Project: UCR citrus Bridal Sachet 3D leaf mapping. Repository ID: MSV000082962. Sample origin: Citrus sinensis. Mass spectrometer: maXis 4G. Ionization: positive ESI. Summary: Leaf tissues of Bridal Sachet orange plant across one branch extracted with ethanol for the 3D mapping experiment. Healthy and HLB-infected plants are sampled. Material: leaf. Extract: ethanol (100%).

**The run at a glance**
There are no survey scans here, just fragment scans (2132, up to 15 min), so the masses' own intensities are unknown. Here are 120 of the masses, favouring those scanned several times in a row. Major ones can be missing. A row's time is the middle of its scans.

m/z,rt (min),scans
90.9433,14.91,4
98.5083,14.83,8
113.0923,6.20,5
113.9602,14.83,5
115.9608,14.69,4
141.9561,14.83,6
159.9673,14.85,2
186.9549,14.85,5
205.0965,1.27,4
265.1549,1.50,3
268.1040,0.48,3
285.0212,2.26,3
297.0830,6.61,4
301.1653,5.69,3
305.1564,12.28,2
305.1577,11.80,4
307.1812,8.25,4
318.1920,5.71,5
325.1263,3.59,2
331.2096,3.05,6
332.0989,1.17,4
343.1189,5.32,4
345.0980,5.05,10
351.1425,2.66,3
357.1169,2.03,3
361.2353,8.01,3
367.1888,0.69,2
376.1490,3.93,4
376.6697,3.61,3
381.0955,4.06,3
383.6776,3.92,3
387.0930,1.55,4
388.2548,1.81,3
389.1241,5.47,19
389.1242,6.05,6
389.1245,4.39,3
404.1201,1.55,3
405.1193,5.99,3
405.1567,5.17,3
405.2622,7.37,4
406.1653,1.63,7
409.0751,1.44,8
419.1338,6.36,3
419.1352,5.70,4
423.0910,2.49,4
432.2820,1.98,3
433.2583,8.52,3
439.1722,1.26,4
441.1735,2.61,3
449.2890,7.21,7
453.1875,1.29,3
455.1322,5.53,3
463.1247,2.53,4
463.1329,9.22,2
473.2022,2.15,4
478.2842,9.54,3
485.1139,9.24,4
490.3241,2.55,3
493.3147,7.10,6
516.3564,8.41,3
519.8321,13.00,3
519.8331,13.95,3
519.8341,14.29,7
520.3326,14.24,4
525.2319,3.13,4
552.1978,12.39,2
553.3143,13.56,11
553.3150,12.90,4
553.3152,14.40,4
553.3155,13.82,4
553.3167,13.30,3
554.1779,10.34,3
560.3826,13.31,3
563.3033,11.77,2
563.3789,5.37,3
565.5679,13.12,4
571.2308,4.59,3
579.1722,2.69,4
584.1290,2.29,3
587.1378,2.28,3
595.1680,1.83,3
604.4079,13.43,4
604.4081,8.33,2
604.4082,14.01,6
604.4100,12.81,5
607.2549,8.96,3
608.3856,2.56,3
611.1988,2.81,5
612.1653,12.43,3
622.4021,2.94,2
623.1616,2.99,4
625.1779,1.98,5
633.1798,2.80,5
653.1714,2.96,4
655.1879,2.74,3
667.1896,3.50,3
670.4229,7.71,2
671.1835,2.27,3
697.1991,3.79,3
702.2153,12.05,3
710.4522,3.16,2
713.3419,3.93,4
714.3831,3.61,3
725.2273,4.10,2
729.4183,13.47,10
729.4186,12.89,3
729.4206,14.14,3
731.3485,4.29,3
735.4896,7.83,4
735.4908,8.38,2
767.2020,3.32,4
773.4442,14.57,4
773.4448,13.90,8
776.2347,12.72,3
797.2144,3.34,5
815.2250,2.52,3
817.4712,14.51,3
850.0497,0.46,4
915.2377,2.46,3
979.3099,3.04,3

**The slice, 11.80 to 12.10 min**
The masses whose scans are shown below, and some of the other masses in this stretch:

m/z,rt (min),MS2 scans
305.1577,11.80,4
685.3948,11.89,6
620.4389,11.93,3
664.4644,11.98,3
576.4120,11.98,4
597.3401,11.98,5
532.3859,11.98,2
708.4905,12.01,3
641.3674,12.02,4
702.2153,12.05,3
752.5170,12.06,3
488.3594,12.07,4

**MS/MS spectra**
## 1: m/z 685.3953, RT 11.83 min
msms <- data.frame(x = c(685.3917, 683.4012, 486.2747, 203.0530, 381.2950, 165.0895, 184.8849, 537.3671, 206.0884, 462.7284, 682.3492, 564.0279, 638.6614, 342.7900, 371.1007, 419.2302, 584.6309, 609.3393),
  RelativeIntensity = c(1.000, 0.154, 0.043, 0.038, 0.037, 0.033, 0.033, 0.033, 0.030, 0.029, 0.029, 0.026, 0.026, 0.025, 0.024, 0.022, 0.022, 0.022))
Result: Ion formula probably C37H58NaO10+. This scan alone may not settle the call.

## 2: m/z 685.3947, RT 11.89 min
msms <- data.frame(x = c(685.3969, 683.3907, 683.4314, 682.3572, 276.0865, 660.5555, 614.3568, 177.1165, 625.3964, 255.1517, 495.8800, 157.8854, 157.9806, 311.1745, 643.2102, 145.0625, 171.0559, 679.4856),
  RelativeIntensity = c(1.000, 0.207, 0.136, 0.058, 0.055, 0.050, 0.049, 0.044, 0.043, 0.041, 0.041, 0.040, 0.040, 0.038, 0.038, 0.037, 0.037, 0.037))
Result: Ion formula probably C37H58NaO10+. This scan alone may not settle the call.

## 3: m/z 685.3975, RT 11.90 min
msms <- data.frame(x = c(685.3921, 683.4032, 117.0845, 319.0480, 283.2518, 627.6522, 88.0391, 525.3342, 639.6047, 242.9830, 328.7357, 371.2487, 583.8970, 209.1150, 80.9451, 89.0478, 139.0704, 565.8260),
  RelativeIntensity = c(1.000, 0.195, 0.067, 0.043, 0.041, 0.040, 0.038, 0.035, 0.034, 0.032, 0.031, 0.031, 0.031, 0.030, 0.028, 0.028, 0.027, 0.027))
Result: Ion formula probably C37H58NaO10+. This scan alone may not settle the call.

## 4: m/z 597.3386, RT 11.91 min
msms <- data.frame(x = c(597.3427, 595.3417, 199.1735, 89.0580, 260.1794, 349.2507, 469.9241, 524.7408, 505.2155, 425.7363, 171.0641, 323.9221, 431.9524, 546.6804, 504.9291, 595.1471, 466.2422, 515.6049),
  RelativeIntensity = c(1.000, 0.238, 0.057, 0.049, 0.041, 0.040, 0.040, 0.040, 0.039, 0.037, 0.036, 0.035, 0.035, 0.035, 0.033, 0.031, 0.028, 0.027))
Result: Composition C30H54KO9+; not identified further. This ion alone may not settle the call.

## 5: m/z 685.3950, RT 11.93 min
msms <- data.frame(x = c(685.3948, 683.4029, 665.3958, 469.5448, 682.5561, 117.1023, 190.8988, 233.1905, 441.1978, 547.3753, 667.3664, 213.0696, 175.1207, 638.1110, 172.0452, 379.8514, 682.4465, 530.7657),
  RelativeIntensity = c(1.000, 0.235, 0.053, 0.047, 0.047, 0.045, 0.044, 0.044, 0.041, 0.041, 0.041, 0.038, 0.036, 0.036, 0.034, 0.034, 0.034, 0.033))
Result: Ion formula probably C37H58NaO10+. This scan alone may not settle the call.

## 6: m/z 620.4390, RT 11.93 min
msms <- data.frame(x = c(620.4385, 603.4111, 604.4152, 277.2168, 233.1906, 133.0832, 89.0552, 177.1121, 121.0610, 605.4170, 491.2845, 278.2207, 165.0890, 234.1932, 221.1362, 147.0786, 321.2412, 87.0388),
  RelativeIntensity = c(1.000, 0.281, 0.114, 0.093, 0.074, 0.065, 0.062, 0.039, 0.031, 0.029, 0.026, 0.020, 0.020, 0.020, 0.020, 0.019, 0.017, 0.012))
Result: [M+NH4]+ of C32H58O10; best candidate, uncertain: Igepal CA, CC(C)(C)CC(C)(C)c1ccc(OCCOCCOCCOCCOCCOCCOCCOCCOCCO)cc1.
Annotated peaks: 147.0786: C10H11O+ | 165.0890: C10H13O2+ | 177.1121: C8H17O4+ | 221.1362: C10H21O5+ | 233.1906: C16H25O+ | 277.2168: C18H29O2+ | 321.2412: C20H33O3+ | 491.2845: C24H43O10+ | 603.4111: C32H59O10+ (NH3 lost) | 620.4385: precursor
Possible structures for C32H58O10 [M+NH4]+ (probability): Igepal CA, CC(C)(C)CC(C)(C)c1ccc(OCCOCCOCCOCCOCCOCCOCCOCCOCCO)cc1 0.60 | CCCCCCCCc1ccc(OCCOCCOCCOCCOCCOCCOCCOCCOCCO)cc1 0.13 | none of these 0.27

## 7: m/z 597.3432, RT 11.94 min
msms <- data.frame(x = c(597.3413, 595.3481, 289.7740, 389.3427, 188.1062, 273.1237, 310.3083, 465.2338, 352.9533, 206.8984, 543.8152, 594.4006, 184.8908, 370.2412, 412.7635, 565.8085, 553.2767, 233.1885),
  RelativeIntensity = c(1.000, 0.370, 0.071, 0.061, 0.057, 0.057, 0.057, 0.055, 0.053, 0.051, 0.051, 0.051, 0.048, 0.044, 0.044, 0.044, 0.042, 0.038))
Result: Composition C30H54KO9+; not identified further. This ion alone may not settle the call.

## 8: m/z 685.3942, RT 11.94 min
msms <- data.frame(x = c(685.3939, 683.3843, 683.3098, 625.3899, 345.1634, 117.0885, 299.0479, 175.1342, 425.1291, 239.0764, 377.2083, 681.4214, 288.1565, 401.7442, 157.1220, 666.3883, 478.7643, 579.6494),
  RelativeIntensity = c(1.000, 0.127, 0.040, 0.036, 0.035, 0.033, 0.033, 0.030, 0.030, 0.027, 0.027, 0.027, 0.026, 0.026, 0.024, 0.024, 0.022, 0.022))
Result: Ion formula probably C37H58NaO10+. This scan alone may not settle the call.

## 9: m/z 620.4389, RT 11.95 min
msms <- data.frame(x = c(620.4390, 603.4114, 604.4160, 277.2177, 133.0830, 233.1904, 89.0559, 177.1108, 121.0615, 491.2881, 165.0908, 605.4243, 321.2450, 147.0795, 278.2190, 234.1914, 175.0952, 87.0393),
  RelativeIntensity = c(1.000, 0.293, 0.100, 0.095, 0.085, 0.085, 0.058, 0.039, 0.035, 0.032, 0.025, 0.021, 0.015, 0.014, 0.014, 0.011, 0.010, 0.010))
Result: [M+NH4]+ of C32H58O10; best candidate, uncertain: Igepal CA, CC(C)(C)CC(C)(C)c1ccc(OCCOCCOCCOCCOCCOCCOCCOCCOCCO)cc1.
Annotated peaks: 147.0795: C10H11O+ | 165.0908: C10H13O2+ | 177.1108: C8H17O4+ | 233.1904: C16H25O+ | 277.2177: C18H29O2+ | 491.2881: C24H43O10+ | 603.4114: C32H59O10+ (NH3 lost) | 620.4390: precursor
Possible structures for C32H58O10 [M+NH4]+ (probability): Igepal CA, CC(C)(C)CC(C)(C)c1ccc(OCCOCCOCCOCCOCCOCCOCCOCCOCCO)cc1 0.59 | CCCCCCCCc1ccc(OCCOCCOCCOCCOCCOCCOCCOCCOCCO)cc1 0.13 | none of these 0.28

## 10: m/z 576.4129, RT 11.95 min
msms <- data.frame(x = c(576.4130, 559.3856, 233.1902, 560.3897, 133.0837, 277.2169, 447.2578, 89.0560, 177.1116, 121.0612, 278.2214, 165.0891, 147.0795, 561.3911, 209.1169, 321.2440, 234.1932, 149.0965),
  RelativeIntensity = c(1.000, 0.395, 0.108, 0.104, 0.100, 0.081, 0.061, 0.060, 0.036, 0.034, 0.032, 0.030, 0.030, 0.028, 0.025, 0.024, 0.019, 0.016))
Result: Likely Anapoe-X-114, CC(C)(C)CC(C)(C)c1ccc(OCCOCCOCCOCCOCCOCCOCCOCCO)cc1 (C30H54O9, [M+NH4]+). Class: Benzene and substituted derivatives.
Annotated peaks: 147.0795: C10H11O+ | 165.0891: C10H13O2+ | 177.1116: C8H17O4+ from *CCOCCOCCOCCO | 209.1169: C12H17O3+ | 233.1902: C16H25O+ from *CCOc1ccc(C(C)(C)CC(C)(C)C)cc1 | 277.2169: C18H29O2+ from *CCOCCOc1ccc(C(C)(C)CC(C)(C)C)cc1 | 447.2578: C22H39O9+ from *c1ccc(OCCOCCOCCOCCOCCOCCOCCOCCO)cc1 | 559.3856: C30H55O9+ (NH3 lost) | 576.4130: precursor
Possible structures for C30H54O9 [M+NH4]+ (probability): Anapoe-X-114, CC(C)(C)CC(C)(C)c1ccc(OCCOCCOCCOCCOCCOCCOCCOCCO)cc1 0.75 | CCCCCCCCc1ccc(OCCOCCOCCOCCOCCOCCOCCOCCO)cc1 0.04 | none of these 0.21

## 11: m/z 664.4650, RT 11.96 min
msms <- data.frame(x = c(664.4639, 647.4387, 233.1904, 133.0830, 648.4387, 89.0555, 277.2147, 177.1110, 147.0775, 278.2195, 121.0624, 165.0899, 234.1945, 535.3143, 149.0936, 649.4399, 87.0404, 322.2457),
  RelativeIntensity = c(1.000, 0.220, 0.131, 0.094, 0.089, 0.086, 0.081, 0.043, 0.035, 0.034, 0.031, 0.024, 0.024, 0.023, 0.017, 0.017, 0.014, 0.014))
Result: [M+NH4]+ of C34H62O11; best candidate, uncertain: Oxtoxynol-10, CC(C)(C)CC(C)(C)c1ccc(OCCOCCOCCOCCOCCOCCOCCOCCOCCOCCO)cc1.
Annotated peaks: 165.0899: C10H13O2+ | 177.1110: C8H17O4+ | 233.1904: C16H25O+ | 277.2147: C18H29O2+ | 535.3143: C26H47O11+ | 647.4387: C34H63O11+ (NH3 lost) | 664.4639: precursor
Possible structures for C34H62O11 [M+NH4]+ (probability): Oxtoxynol-10, CC(C)(C)CC(C)(C)c1ccc(OCCOCCOCCOCCOCCOCCOCCOCCOCCOCCO)cc1 0.59 | CCCCCCCCc1ccc(OCCOCCOCCOCCOCCOCCOCCOCCOCCOCCO)cc1 0.10 | CCCCCC(C)(C)c1ccc(OCCOCCOCCOCCOCCOCCOCCOCCOCCOCCO)cc1 0.04 | none of these 0.27

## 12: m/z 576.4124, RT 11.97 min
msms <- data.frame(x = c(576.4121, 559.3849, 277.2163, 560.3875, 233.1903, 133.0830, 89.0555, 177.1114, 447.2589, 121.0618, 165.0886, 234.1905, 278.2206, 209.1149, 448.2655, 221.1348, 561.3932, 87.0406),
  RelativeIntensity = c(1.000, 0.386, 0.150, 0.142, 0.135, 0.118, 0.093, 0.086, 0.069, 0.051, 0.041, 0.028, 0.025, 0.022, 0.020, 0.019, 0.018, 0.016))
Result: Likely Anapoe-X-114, CC(C)(C)CC(C)(C)c1ccc(OCCOCCOCCOCCOCCOCCOCCOCCO)cc1 (C30H54O9, [M+NH4]+).
Annotated peaks: 177.1114: C8H17O4+ from *CCOCCOCCOCCO | 209.1149: C12H17O3+ | 233.1903: C16H25O+ from *CCOc1ccc(C(C)(C)CC(C)(C)C)cc1 | 277.2163: C18H29O2+ from *CCOCCOc1ccc(C(C)(C)CC(C)(C)C)cc1 | 447.2589: C22H39O9+ from *c1ccc(OCCOCCOCCOCCOCCOCCOCCOCCO)cc1 | 559.3849: C30H55O9+ (NH3 lost) | 576.4121: precursor
Possible structures for C30H54O9 [M+NH4]+ (probability): Anapoe-X-114, CC(C)(C)CC(C)(C)c1ccc(OCCOCCOCCOCCOCCOCCOCCOCCO)cc1 0.75 | CCCCCCCCc1ccc(OCCOCCOCCOCCOCCOCCOCCOCCO)cc1 0.04 | none of these 0.21

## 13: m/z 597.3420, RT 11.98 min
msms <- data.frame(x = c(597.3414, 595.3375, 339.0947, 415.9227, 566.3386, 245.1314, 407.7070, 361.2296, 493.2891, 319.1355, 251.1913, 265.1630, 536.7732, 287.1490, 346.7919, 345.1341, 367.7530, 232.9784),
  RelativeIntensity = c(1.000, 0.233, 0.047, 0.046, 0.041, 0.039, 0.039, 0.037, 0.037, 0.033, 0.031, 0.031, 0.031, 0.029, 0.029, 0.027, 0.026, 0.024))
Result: Composition C30H54KO9+; not identified further. This ion alone may not settle the call.

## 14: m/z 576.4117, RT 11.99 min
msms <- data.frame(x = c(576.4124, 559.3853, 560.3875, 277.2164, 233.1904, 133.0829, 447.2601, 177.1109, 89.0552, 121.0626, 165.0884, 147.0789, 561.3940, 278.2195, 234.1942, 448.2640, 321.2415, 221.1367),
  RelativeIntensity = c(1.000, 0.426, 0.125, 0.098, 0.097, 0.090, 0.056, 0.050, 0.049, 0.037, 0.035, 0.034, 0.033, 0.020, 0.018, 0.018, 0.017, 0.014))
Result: Likely Anapoe-X-114, CC(C)(C)CC(C)(C)c1ccc(OCCOCCOCCOCCOCCOCCOCCOCCO)cc1 (C30H54O9, [M+NH4]+).
Annotated peaks: 147.0789: C10H11O+ | 177.1109: C8H17O4+ from *CCOCCOCCOCCO | 233.1904: C16H25O+ from *CCOc1ccc(C(C)(C)CC(C)(C)C)cc1 | 277.2164: C18H29O2+ from *CCOCCOc1ccc(C(C)(C)CC(C)(C)C)cc1 | 447.2601: C22H39O9+ from *c1ccc(OCCOCCOCCOCCOCCOCCOCCOCCO)cc1 | 559.3853: C30H55O9+ (NH3 lost) | 576.4124: precursor
Possible structures for C30H54O9 [M+NH4]+ (probability): Anapoe-X-114, CC(C)(C)CC(C)(C)c1ccc(OCCOCCOCCOCCOCCOCCOCCOCCO)cc1 0.75 | CCCCCCCCc1ccc(OCCOCCOCCOCCOCCOCCOCCOCCO)cc1 0.04 | none of these 0.21

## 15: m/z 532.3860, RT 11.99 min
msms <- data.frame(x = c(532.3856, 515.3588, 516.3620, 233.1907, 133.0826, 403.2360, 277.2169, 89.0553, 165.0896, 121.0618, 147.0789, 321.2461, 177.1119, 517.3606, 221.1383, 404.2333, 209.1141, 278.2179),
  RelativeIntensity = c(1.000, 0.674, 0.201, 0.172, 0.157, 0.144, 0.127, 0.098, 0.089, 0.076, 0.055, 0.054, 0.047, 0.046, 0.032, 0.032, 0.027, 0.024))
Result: Likely CC(C)(C)CC(C)(C)c1ccc(OCCOCCOCCOCCOCCOCCOCCO)cc1 (C28H50O8, [M+NH4]+).
Annotated peaks: 147.0789: C10H11O+ | 165.0896: C10H13O2+ | 233.1907: C16H25O+ from *CCOc1ccc(C(C)(C)CC(C)(C)C)cc1 | 277.2169: C18H29O2+ from *CCOCCOc1ccc(C(C)(C)CC(C)(C)C)cc1 | 515.3588: C28H51O8+ (NH3 lost) | 532.3856: precursor
Possible structures for C28H50O8 [M+NH4]+ (probability): CC(C)(C)CC(C)(C)c1ccc(OCCOCCOCCOCCOCCOCCOCCO)cc1 0.76 | CCCCCC(C)(C)c1ccc(OCCOCCOCCOCCOCCOCCOCCO)cc1 0.04 | none of these 0.20

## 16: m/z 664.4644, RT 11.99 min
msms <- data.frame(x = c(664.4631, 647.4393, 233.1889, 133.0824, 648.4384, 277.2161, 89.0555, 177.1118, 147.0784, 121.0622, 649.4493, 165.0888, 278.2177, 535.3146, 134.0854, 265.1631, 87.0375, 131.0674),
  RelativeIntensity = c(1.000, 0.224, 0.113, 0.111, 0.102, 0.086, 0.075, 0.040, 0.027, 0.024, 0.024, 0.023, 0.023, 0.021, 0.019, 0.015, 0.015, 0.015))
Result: [M+NH4]+ of C34H62O11; best candidate, uncertain: Oxtoxynol-10, CC(C)(C)CC(C)(C)c1ccc(OCCOCCOCCOCCOCCOCCOCCOCCOCCOCCO)cc1.
Annotated peaks: 147.0784: C10H11O+ | 165.0888: C10H13O2+ | 177.1118: C8H17O4+ | 233.1889: C16H25O+ | 265.1631: C12H25O6+ | 277.2161: C18H29O2+ | 647.4393: C34H63O11+ (NH3 lost)
Possible structures for C34H62O11 [M+NH4]+ (probability): Oxtoxynol-10, CC(C)(C)CC(C)(C)c1ccc(OCCOCCOCCOCCOCCOCCOCCOCCOCCOCCO)cc1 0.59 | CCCCCCCCc1ccc(OCCOCCOCCOCCOCCOCCOCCOCCOCCOCCO)cc1 0.10 | CCCCCC(C)(C)c1ccc(OCCOCCOCCOCCOCCOCCOCCOCCOCCOCCO)cc1 0.04 | none of these 0.27

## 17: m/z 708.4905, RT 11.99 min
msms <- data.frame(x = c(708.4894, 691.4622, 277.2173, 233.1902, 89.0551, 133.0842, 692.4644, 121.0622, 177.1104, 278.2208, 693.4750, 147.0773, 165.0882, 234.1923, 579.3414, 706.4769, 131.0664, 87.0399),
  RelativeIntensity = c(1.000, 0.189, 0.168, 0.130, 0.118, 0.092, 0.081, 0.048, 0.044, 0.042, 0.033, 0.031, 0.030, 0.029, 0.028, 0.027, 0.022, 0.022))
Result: [M+NH4]+ of C36H66O12; best candidate, uncertain: Octoxynol-11, CC(C)(C)CC(C)(C)c1ccc(OCCOCCOCCOCCOCCOCCOCCOCCOCCOCCOCCO)cc1.
Annotated peaks: 133.0842: C6H13O3+ | 177.1104: C8H17O4+ | 233.1902: C16H25O+ | 277.2173: C18H29O2+ | 691.4622: C36H67O12+ (NH3 lost) | 708.4894: precursor
Possible structures for C36H66O12 [M+NH4]+ (probability): Octoxynol-11, CC(C)(C)CC(C)(C)c1ccc(OCCOCCOCCOCCOCCOCCOCCOCCOCCOCCOCCO)cc1 0.51 | CCCCCCCCc1ccc(OCCOCCOCCOCCOCCOCCOCCOCCOCCOCCOCCO)cc1 0.11 | none of these 0.38

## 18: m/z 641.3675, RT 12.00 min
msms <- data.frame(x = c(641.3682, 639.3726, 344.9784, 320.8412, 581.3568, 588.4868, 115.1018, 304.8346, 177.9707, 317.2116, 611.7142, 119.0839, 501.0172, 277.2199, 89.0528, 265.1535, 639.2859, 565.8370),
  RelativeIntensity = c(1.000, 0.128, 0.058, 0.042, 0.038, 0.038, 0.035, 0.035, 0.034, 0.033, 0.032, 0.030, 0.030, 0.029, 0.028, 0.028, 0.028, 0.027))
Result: Composition C32H58KO10+; not identified further. This ion alone may not settle the call.

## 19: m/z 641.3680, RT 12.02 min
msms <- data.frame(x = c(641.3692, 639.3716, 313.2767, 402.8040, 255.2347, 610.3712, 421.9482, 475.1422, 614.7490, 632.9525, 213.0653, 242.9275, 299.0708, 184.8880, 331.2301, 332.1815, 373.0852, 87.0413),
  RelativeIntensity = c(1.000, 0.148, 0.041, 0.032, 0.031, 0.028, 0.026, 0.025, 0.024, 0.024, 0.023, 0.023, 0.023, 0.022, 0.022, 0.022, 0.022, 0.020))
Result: Composition C32H58KO10+; not identified further. This ion alone may not settle the call.

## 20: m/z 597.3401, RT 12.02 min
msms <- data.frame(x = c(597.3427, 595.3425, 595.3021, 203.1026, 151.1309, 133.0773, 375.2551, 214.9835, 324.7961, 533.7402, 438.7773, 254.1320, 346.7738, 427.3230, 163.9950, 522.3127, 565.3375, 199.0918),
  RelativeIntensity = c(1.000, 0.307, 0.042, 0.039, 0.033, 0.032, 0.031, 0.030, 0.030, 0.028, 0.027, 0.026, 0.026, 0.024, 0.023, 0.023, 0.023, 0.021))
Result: Composition C30H54KO9+; not identified further. This ion alone may not settle the call.

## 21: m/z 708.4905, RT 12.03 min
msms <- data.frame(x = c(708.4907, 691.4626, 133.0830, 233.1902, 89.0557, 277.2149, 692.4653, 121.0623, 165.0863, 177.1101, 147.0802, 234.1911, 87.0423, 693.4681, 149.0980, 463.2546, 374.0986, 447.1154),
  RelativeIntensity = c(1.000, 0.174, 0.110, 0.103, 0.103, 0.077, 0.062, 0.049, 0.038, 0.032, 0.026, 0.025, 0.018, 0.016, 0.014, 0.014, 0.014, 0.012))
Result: [M+NH4]+ of C36H66O12; best candidate, uncertain: Octoxynol-11, CC(C)(C)CC(C)(C)c1ccc(OCCOCCOCCOCCOCCOCCOCCOCCOCCOCCOCCO)cc1.
Annotated peaks: 87.0423: C4H7O2+ | 147.0802: C10H11O+ | 177.1101: C8H17O4+ | 233.1902: C16H25O+ | 277.2149: C18H29O2+ | 463.2546: C22H39O10+ | 691.4626: C36H67O12+ (NH3 lost) | 708.4907: precursor
Possible structures for C36H66O12 [M+NH4]+ (probability): Octoxynol-11, CC(C)(C)CC(C)(C)c1ccc(OCCOCCOCCOCCOCCOCCOCCOCCOCCOCCOCCO)cc1 0.51 | CCCCCCCCc1ccc(OCCOCCOCCOCCOCCOCCOCCOCCOCCOCCOCCO)cc1 0.11 | none of these 0.38

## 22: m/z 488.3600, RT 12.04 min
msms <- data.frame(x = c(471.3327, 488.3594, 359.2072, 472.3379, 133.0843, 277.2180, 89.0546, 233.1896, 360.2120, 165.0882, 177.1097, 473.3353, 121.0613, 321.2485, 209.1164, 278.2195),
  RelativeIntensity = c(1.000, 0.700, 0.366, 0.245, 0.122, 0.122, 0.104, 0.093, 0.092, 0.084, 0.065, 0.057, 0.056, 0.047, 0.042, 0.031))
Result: Likely CC(C)(C)CC(C)(C)c1ccc(OCCOCCOCCOCCOCCOCCO)cc1 (C26H46O7, [M+NH4]+).
Annotated peaks: 209.1164: C12H17O3+ | 233.1896: C16H25O+ from *CCOc1ccc(C(C)(C)CC(C)(C)C)cc1 | 359.2072: C18H31O7+ from *c1ccc(OCCOCCOCCOCCOCCOCCO)cc1 | 471.3327: C26H47O7+ (NH3 lost) | 488.3594: precursor
Possible structures for C26H46O7 [M+NH4]+ (probability): CC(C)(C)CC(C)(C)c1ccc(OCCOCCOCCOCCOCCOCCO)cc1 0.76 | none of these 0.24

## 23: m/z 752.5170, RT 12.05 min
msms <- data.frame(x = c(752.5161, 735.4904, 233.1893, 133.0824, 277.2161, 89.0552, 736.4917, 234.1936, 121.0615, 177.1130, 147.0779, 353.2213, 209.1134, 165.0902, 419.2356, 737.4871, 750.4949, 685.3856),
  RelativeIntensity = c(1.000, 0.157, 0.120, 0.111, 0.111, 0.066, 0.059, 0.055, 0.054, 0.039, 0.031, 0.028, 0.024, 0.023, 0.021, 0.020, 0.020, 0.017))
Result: Likely formula C38H70O13 ([M+NH4]+, ion C38H74NO13+).
Annotated peaks: 165.0902: C10H13O2+ | 177.1130: C8H17O4+ | 233.1893: C16H25O+ | 277.2161: C18H29O2+ | 735.4904: C38H71O13+ (NH3 lost) | 752.5161: precursor
Possible structures for C38H70O13 [M+NH4]+ (probability): CC(C)(C)CC(C)(C)c1ccc(OCCOCCOCCOCCOCCOCCOCCOCCOCCOCCOCCOCCO)cc1 0.51 | CCCCCCCCc1ccc(OCCOCCOCCOCCOCCOCCOCCOCCOCCOCCOCCOCCO)cc1 0.15 | none of these 0.34

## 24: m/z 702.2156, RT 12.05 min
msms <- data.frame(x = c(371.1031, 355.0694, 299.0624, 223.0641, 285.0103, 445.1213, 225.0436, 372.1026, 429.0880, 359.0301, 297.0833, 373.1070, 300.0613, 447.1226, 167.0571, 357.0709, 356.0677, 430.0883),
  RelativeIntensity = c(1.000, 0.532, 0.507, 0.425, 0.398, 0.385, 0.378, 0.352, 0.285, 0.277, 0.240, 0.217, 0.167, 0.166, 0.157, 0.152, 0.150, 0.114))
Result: Likely siloxane background ion.

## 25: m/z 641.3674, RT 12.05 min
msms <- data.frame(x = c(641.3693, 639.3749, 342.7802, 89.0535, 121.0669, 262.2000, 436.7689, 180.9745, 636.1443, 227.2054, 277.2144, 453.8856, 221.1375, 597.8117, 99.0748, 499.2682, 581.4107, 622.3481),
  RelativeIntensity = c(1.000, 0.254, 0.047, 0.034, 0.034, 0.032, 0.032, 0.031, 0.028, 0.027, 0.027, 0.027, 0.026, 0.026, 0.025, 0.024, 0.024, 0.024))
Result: Ion formula probably C32H58KO10+. This ion alone may not settle the call.

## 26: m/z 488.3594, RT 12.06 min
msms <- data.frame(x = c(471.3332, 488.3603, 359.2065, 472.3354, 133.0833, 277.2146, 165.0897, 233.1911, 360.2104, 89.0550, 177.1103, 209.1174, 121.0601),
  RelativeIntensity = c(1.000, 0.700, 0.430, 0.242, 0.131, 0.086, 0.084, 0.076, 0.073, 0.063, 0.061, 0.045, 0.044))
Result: Likely CC(C)(C)CC(C)(C)c1ccc(OCCOCCOCCOCCOCCOCCO)cc1 (C26H46O7, [M+NH4]+).
Annotated peaks: 165.0897: C10H13O2+ | 209.1174: C12H17O3+ | 233.1911: C16H25O+ from *CCOc1ccc(C(C)(C)CC(C)(C)C)cc1 | 359.2065: C18H31O7+ from *c1ccc(OCCOCCOCCOCCOCCOCCO)cc1 | 471.3332: C26H47O7+ (NH3 lost) | 488.3603: precursor
Possible structures for C26H46O7 [M+NH4]+ (probability): CC(C)(C)CC(C)(C)c1ccc(OCCOCCOCCOCCOCCOCCO)cc1 0.76 | none of these 0.24

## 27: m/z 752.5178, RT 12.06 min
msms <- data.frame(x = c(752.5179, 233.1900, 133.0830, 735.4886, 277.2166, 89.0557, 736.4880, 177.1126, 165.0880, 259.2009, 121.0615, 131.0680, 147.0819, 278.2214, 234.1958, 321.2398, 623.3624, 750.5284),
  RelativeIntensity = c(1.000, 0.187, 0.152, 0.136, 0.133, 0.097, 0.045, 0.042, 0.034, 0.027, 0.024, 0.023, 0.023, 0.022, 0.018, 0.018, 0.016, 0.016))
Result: Ion formula probably C38H74NO13+.
Annotated peaks: 177.1126: C8H17O4+ | 233.1900: C16H25O+ | 277.2166: C18H29O2+ | 321.2398: C20H33O3+ | 623.3624: C30H55O13+ | 735.4886: C38H71O13+ (NH3 lost) | 736.4880: C37H70NO13+ (CH4 lost) | 752.5179: precursor

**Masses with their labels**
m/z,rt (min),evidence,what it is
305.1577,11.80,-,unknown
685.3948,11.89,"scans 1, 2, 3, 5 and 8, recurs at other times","tentatively C37H58NaO10+ (perhaps background, or a peak's tail)"
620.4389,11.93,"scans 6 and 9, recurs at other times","tentatively Igepal CA, C32H58O10 [M+NH4]+, usually a lab contaminant (perhaps background, or a peak's tail)"
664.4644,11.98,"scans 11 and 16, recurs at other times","tentatively Oxtoxynol-10, C34H62O11 [M+NH4]+, usually a lab contaminant (perhaps background, or a peak's tail)"
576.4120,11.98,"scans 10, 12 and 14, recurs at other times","likely Anapoe-X-114, C30H54O9 [M+NH4]+, usually a lab contaminant (perhaps background, or a peak's tail)"
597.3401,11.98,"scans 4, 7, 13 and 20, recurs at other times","probably C30H54KO9+ (perhaps background, or a peak's tail)"
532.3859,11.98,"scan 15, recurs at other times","likely CC(C)(C)CC(C)(C)c1ccc(OCCOCCOCCOCCOCCOCCOCCO)cc1, C28H50O8 [M+NH4]+, usually a lab contaminant (perhaps background, or a peak's tail)"
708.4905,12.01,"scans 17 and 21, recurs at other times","tentatively Octoxynol-11, C36H66O12 [M+NH4]+, usually a lab contaminant (perhaps background, or a peak's tail)"
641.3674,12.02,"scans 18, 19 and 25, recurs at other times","probably C32H58KO10+ (perhaps background, or a peak's tail)"
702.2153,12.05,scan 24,probably a siloxane background ion
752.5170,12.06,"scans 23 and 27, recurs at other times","probably C38H70O13 [M+NH4]+ (perhaps background, or a peak's tail)"
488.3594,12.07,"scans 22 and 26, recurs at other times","likely CC(C)(C)CC(C)(C)c1ccc(OCCOCCOCCOCCOCCOCCO)cc1, C26H46O7 [M+NH4]+, usually a lab contaminant (perhaps background, or a peak's tail)"